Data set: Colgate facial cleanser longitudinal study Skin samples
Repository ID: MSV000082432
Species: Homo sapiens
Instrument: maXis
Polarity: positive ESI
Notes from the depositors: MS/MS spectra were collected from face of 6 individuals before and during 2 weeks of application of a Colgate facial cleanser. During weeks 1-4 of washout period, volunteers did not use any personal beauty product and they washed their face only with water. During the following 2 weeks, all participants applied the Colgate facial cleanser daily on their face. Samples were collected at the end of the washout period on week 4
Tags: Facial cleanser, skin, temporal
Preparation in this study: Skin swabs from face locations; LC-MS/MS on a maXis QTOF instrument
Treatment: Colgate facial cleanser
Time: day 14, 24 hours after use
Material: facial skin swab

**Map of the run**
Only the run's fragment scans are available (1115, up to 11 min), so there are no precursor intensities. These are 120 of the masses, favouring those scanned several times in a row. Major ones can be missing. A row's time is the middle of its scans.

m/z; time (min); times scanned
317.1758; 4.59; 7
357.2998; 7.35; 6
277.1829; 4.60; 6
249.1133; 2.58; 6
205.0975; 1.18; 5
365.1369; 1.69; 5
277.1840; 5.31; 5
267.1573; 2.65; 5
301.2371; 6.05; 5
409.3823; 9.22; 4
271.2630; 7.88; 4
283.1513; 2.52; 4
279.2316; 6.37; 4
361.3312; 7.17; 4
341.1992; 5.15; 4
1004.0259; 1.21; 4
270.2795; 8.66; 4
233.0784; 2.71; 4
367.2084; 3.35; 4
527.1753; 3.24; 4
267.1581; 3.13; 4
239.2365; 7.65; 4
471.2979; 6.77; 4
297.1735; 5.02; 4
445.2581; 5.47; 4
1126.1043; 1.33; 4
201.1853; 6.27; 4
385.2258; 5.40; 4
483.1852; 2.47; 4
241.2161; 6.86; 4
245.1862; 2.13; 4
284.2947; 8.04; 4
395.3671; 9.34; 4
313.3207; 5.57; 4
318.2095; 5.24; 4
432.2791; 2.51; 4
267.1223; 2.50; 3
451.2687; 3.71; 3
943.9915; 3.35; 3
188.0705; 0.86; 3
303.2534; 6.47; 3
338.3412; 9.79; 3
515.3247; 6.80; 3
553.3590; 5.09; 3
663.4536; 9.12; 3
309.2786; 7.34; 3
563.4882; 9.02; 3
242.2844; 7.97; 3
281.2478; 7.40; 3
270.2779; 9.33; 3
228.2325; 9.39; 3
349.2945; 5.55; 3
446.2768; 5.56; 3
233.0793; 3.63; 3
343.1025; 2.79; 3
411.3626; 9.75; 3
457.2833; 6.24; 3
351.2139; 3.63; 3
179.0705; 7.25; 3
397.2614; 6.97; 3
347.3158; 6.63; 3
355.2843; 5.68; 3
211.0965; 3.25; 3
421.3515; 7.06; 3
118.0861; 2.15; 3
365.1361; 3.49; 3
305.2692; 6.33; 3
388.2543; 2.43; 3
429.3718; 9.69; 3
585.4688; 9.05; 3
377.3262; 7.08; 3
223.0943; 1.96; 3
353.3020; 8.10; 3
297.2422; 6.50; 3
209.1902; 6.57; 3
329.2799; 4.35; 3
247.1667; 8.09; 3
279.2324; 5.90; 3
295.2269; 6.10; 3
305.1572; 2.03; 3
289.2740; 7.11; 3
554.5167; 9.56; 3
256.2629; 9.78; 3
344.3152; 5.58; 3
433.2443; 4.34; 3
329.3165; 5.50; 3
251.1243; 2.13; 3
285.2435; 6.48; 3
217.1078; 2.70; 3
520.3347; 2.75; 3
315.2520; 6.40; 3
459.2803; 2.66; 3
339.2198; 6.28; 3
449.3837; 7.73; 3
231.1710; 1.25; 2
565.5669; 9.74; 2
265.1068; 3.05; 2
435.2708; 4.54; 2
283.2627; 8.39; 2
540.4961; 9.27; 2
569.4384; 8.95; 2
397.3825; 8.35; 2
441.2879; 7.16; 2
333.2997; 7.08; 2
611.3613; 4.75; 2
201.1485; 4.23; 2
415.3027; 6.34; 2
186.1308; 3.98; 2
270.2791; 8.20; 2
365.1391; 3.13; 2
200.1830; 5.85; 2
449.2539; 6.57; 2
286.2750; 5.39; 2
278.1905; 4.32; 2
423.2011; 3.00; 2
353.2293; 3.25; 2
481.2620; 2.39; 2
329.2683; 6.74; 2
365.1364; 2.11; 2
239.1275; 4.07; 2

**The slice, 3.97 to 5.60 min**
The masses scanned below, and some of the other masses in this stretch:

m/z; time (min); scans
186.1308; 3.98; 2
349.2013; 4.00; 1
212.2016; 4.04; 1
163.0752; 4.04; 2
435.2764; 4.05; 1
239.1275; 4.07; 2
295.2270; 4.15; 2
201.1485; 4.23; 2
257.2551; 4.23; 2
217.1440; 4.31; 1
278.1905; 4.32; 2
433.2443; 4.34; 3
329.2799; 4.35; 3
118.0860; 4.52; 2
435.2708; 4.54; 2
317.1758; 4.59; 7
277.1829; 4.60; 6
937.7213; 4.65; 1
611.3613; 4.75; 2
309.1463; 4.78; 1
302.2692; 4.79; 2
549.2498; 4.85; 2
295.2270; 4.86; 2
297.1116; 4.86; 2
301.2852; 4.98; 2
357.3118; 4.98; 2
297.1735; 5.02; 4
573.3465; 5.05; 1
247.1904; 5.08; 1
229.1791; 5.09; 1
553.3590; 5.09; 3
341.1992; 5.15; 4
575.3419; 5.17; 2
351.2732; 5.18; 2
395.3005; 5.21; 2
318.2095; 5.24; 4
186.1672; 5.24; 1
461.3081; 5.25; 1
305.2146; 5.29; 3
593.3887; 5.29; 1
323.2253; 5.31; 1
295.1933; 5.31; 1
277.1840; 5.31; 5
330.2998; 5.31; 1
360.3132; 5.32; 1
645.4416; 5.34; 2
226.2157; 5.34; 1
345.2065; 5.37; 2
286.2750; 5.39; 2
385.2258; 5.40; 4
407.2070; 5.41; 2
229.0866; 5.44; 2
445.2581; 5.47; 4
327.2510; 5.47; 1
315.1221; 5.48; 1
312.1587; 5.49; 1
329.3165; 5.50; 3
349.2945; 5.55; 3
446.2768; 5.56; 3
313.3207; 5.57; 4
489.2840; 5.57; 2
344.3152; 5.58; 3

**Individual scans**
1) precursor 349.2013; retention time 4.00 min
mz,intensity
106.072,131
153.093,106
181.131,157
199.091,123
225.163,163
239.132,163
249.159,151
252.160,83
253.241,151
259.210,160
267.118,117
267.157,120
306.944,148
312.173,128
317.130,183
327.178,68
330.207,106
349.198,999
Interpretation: Ion formula probably C20H29O5+. This scan alone may not settle the call. Some main peaks are unassigned, so the spectrum may be mixed.

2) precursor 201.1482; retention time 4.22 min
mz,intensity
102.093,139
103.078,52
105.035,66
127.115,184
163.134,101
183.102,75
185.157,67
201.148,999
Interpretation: Ion formula C11H21O3+; adduct and structure open. Another ion of the same compound would help confirm this.

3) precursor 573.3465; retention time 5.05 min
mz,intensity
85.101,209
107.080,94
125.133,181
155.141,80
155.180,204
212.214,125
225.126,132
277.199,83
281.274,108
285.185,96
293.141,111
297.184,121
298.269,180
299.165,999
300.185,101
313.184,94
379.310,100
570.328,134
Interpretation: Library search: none. No formula scored well. Fragments with one fitting formula: 155.180 C11H23+, 125.133 C9H17+, 85.101 C6H13+.

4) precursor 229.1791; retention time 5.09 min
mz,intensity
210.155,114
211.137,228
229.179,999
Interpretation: Ion formula C13H25O3+; adduct and structure open. Another ion of the same compound would help confirm this.

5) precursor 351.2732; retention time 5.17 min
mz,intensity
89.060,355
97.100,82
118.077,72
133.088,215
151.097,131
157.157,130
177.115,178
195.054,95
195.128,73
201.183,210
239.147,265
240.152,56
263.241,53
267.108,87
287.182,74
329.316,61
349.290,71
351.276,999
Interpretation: Ion formula probably C18H39O6+.

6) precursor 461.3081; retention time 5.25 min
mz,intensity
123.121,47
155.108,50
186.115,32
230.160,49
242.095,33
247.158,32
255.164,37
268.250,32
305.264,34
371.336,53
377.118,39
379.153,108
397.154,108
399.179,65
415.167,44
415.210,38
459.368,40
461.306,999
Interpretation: Ion formula C22H46NaO8+; adduct and structure open. Another ion of the same compound would help confirm this.

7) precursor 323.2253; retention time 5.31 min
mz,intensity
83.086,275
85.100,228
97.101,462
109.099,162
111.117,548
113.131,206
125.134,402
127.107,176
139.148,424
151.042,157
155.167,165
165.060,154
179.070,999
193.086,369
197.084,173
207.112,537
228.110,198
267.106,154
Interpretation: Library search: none. No formula scored well. Fragments with one fitting formula: 139.148 C10H19+, 111.117 C8H15+, 97.101 C7H13+, 85.100 C6H13+, 83.086 C6H11+.

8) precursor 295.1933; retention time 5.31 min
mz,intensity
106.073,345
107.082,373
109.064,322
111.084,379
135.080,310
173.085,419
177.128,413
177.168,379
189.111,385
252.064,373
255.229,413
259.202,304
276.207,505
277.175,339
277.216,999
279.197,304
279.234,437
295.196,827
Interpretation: Ion formula probably C14H31O4S+. Another ion of the same compound would help confirm this.

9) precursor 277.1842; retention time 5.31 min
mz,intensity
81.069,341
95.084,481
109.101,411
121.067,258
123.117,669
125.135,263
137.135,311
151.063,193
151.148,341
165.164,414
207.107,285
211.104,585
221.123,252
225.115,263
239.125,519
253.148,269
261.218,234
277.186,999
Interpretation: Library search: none. No formula scored well. Neutral losses: C4H8 to 221.123.

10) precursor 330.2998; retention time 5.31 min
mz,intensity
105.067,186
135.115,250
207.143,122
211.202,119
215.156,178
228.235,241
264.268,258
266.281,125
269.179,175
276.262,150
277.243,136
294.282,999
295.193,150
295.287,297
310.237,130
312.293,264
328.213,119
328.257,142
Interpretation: Assigned ions: 264.268 C18H34N+, 135.115 C10H15+. Ion formula C19H40NO3+; adduct and structure open.

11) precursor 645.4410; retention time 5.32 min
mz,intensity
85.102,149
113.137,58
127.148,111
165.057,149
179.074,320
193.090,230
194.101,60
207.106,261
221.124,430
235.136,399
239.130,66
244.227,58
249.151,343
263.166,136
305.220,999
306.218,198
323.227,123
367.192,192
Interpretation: Assigned ions: 249.151 C12H25O3S+, 235.136 C11H23O3S+, 207.106 C9H19O3S+, 193.090 C8H17O3S+, 179.074 C7H15O3S+, 85.102 C6H13+. Ion formula C32H69O8S2+; adduct and structure open.

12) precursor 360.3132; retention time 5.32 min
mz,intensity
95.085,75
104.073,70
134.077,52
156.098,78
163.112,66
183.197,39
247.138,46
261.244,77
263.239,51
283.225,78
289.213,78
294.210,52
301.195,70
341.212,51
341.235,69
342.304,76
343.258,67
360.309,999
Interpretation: Ion formula probably C20H42NO4+. This scan alone may not settle the call.

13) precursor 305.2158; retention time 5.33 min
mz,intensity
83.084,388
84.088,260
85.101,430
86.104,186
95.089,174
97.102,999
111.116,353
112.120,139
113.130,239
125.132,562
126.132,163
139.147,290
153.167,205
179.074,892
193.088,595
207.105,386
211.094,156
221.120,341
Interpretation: Ion formula probably C16H33O3S+. This scan alone may not settle the call.

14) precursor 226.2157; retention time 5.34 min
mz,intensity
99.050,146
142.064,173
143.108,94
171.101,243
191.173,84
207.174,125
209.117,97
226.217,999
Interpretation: Ion formula C14H28NO+; adduct and structure open. This scan alone may not settle the call.

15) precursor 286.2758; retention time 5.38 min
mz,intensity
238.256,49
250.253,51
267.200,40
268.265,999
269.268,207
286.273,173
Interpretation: C17H36NO2+; most likely C17H35NO2 as [M+H]+. No structure assigned. This scan alone may not settle the call.

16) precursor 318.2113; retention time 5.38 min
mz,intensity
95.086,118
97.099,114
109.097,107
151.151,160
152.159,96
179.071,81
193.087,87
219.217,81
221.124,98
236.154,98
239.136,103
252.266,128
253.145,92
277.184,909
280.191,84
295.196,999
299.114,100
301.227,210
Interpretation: Ion formula probably C16H32NO3S+. This scan alone may not settle the call. Some main peaks are unassigned, so the spectrum may be mixed.

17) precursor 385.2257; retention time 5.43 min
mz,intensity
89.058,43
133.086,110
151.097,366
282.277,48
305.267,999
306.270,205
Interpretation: Tentatively 2-[2-(2-undecoxyethoxy)ethoxy]ethyl hydrogen sulfate, CCCCCCCCCCCOCCOCCOCCOS(=O)(=O)O or a related isomer (C17H36O7S, [M+H]+). Class: Organic sulfuric acids and derivatives.

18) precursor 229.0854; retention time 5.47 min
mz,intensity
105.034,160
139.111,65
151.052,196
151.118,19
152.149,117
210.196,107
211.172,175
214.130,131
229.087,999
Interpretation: C14H13O3+; most likely C14H12O3 as [M+H]+. No structure assigned.

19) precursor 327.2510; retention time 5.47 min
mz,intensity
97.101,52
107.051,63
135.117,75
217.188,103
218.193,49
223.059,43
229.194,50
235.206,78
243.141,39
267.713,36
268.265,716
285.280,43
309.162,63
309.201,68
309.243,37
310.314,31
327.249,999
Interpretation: Ion formula probably C19H35O4+. This scan alone may not settle the call.

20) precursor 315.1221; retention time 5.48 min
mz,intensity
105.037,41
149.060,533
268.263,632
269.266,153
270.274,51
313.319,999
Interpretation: Ion formula C18H19O5+; adduct and structure open. Some main peaks are unassigned, so the spectrum may be mixed.

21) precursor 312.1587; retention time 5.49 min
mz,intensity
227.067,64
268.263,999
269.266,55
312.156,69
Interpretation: Ion formula C19H22NO3+; adduct and structure open. This scan alone may not settle the call. Some main peaks are unassigned, so the spectrum may be mixed.

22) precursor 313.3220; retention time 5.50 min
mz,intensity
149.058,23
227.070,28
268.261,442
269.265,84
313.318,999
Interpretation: C19H41N2O+; most likely C19H40N2O as [M+H]+. No structure assigned. This scan alone may not settle the call.
Structure candidates for C19H40N2O [M+H]+, most likely first:
N-[3-(dimethylamino)propyl]tetradecanamide, CCCCCCCCCCCCCC(=O)NCCCN(C)C 0.11
other 0.89

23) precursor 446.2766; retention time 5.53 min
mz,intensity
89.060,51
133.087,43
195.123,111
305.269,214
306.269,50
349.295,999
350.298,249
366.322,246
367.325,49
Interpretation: Fragments: 349.295 C19H41O5+, 305.269 C17H37O4+. Tentatively CCCCCCCCCCCOCCOCCOCCOCCOS(=O)(=O)O or a related isomer (C19H40O8S, [M+NH4]+). Class: Organic sulfuric acids and derivatives.

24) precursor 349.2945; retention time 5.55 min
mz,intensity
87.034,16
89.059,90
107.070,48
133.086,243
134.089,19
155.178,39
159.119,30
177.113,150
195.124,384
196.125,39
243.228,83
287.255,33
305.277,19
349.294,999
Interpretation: Ion formula C19H41O5+; adduct and structure open. This scan alone may not settle the call.

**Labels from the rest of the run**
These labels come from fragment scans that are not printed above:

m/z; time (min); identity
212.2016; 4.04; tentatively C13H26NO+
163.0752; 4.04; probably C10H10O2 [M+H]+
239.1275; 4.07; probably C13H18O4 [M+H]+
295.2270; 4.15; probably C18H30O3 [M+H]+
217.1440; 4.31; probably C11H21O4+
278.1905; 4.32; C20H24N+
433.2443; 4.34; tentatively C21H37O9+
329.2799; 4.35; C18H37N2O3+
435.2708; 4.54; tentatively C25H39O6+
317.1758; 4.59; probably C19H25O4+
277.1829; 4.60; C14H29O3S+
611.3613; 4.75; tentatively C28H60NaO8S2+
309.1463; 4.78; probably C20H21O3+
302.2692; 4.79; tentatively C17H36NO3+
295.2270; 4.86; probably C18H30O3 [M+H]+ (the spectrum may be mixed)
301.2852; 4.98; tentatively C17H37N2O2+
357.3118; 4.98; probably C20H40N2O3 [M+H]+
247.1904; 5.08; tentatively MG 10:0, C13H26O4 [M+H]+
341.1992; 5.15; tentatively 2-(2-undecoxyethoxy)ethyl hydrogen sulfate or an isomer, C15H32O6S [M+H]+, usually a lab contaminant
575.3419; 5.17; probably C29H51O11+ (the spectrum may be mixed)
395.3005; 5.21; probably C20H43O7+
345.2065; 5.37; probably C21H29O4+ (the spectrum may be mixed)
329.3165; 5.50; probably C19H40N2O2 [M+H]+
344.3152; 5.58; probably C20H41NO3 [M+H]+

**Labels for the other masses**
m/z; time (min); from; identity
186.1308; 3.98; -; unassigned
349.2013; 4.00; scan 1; tentatively C20H29O5+ (the spectrum may be mixed)
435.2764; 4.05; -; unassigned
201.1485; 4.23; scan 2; probably C11H21O3+
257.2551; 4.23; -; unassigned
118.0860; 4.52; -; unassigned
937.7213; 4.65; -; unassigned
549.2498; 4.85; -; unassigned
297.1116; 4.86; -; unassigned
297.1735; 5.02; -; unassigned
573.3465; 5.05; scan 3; unassigned
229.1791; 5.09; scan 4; probably C13H25O3+
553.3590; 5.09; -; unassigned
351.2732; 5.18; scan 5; tentatively C18H39O6+
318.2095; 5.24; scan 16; tentatively C16H32NO3S+ (the spectrum may be mixed)
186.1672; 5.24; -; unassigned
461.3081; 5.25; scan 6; probably C22H46NaO8+
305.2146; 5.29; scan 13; tentatively C16H33O3S+
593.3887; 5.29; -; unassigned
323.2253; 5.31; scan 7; unassigned
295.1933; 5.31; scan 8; tentatively C14H31O4S+
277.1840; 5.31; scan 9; unassigned
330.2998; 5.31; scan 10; probably C19H40NO3+
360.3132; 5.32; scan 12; tentatively C20H42NO4+
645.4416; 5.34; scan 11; C32H69O8S2+
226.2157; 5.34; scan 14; probably C14H28NO+
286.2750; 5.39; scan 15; probably C17H35NO2 [M+H]+
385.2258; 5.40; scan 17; tentatively 2-[2-(2-undecoxyethoxy)ethoxy]ethyl hydrogen sulfate or an isomer, C17H36O7S [M+H]+, usually a lab contaminant
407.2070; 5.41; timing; probably [M+Na]+ of the molecule that gives 385.2258 (C17H36O7S), usually a lab contaminant
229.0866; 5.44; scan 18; probably C14H12O3 [M+H]+
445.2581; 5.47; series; likely an ethoxylated polymer, in a series 44.026 Da apart in neutral mass
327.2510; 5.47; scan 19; tentatively C19H35O4+
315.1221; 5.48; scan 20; probably C18H19O5+ (the spectrum may be mixed)
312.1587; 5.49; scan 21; probably C19H22NO3+ (the spectrum may be mixed)
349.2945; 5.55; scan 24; probably C19H41O5+
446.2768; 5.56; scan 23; tentatively CCCCCCCCCCCOCCOCCOCCOCCOS(=O)(=O)O or an isomer, C19H40O8S [M+NH4]+, usually a lab contaminant
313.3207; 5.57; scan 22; probably C19H40N2O [M+H]+
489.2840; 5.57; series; likely an ethoxylated polymer, in a series 44.026 Da apart in neutral mass

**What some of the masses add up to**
- At 5.40 min, 2 masses probably come from one molecule, tentatively 2-[2-(2-undecoxyethoxy)ethoxy]ethyl hydrogen sulfate or an isomer (C17H36O7S), usually a lab contaminant: 385.2258 [M+H]+ and 407.2070 [M+Na]+.